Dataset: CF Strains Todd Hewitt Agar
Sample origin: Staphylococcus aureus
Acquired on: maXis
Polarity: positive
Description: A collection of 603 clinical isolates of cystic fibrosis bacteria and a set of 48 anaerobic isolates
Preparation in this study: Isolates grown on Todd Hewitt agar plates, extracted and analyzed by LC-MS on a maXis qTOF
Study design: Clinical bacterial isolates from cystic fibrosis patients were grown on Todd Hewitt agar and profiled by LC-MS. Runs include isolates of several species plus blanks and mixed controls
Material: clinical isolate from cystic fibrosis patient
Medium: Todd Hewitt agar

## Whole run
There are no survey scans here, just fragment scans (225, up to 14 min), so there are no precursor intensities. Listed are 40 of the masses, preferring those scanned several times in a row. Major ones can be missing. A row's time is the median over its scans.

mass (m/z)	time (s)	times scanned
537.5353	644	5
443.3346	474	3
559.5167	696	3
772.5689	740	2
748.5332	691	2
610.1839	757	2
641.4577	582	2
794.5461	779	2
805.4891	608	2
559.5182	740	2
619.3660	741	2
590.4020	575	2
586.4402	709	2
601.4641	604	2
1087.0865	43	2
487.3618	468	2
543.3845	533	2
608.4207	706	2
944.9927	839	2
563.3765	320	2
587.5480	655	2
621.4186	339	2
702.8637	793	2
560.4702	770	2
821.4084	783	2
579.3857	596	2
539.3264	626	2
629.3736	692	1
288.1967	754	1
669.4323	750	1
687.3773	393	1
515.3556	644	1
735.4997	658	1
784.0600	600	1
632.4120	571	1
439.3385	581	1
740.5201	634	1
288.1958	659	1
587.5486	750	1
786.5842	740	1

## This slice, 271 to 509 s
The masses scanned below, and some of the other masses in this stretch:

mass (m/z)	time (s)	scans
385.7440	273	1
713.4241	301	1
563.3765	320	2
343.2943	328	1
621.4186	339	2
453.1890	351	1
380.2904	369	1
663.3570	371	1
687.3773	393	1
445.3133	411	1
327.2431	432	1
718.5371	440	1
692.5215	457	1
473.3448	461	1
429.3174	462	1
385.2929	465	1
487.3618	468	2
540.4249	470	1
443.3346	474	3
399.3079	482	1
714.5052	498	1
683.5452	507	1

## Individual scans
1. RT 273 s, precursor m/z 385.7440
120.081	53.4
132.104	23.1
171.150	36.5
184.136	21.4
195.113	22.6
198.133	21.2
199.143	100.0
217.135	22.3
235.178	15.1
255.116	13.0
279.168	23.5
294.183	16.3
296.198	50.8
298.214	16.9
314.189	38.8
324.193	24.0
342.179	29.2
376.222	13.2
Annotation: Low-mass fragments fit 120.081 C8H10N+.

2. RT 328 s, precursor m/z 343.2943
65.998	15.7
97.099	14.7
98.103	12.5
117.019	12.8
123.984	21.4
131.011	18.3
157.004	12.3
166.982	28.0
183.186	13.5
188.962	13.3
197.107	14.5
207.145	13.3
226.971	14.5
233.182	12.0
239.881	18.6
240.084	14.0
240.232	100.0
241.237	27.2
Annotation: Best ion formula, uncertain: C19H39N2O3+. Much of the strong signal is not assigned to this ion.

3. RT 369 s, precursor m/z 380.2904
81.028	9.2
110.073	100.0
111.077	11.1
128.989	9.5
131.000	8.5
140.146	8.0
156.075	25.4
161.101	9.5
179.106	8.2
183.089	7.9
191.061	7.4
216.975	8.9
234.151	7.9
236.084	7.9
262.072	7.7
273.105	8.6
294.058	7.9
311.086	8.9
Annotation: [M+H]+ of C21H37N3O3; a weak lead is His-C15:0, CCCCCCCCCCCCCCC(=O)NC(Cc1ncc[nH]1)C(=O)O or something close to it. Confidence 0.58. Likely class: Carboxylic acids and derivatives.
Possible structures for C21H37N3O3 [M+H]+ (probability): His-C15:0, CCCCCCCCCCCCCCC(=O)NC(Cc1ncc[nH]1)C(=O)O: 10%; not listed: 90%
Peaks: 179.106 C11H15O2+; 156.075 C6H10N3O2+

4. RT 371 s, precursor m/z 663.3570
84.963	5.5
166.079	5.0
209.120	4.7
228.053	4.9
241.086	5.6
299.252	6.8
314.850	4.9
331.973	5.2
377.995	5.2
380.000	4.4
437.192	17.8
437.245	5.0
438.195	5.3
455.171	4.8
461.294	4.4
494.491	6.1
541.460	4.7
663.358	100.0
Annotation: Best ion formula, uncertain: C30H56NaO14+. Another ion of the same compound would help confirm this.

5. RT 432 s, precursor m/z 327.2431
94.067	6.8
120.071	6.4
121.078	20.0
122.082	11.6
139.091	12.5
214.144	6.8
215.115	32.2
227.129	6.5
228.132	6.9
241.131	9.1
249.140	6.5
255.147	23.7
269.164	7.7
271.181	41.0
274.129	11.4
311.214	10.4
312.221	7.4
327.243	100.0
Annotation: Best ion formula, uncertain: C21H31N2O+.

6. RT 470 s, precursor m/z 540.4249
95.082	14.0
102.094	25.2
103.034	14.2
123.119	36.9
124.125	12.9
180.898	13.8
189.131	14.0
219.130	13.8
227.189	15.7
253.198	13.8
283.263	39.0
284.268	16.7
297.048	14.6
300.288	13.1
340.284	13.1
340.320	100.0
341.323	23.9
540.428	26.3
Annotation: Best ion formula, uncertain: C31H58NO6+. Much of the strong signal is not assigned to this ion.

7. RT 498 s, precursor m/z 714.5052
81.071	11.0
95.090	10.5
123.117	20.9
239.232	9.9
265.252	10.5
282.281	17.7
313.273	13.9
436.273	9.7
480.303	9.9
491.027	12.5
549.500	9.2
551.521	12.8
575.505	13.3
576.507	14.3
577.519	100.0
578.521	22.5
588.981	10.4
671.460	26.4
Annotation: Best ion formula, uncertain: C39H73NO8P+. Confidence 0.58. Likely class: Glycerophospholipids.
Peaks: 671.460 C37H68O8P+; 577.519 C37H69O4+; 575.505 C37H67O4+; 313.273 C19H37O3+; 282.281 C18H36NO+; 265.252 C18H33O+; 123.117 C9H15+

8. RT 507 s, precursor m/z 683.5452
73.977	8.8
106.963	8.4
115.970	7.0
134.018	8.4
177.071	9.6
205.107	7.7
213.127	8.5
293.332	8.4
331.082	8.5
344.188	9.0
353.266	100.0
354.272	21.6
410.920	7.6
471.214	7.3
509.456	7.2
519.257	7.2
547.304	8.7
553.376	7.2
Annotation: The ion is C38H76NaO8+. This scan alone may not settle the call. Confidence 0.94.
Peaks: 213.127 C15H17O+; 205.107 C9H17O5+

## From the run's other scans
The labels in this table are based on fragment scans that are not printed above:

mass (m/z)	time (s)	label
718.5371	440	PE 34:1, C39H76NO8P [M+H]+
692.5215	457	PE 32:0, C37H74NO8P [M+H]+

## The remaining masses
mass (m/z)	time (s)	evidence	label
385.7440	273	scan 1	no label
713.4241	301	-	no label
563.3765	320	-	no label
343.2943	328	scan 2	tentatively C19H39N2O3+ (the spectrum may be mixed)
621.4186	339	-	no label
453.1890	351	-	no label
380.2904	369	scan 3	tentatively His-C15:0 or an isomer, C21H37N3O3 [M+H]+
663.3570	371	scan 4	tentatively C30H56NaO14+
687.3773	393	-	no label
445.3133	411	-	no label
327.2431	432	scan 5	tentatively C21H31N2O+
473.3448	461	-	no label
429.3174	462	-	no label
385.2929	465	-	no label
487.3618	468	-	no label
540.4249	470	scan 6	tentatively C31H58NO6+ (the spectrum may be mixed)
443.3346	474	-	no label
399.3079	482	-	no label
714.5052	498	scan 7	tentatively C39H73NO8P+
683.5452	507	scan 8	probably C38H76NaO8+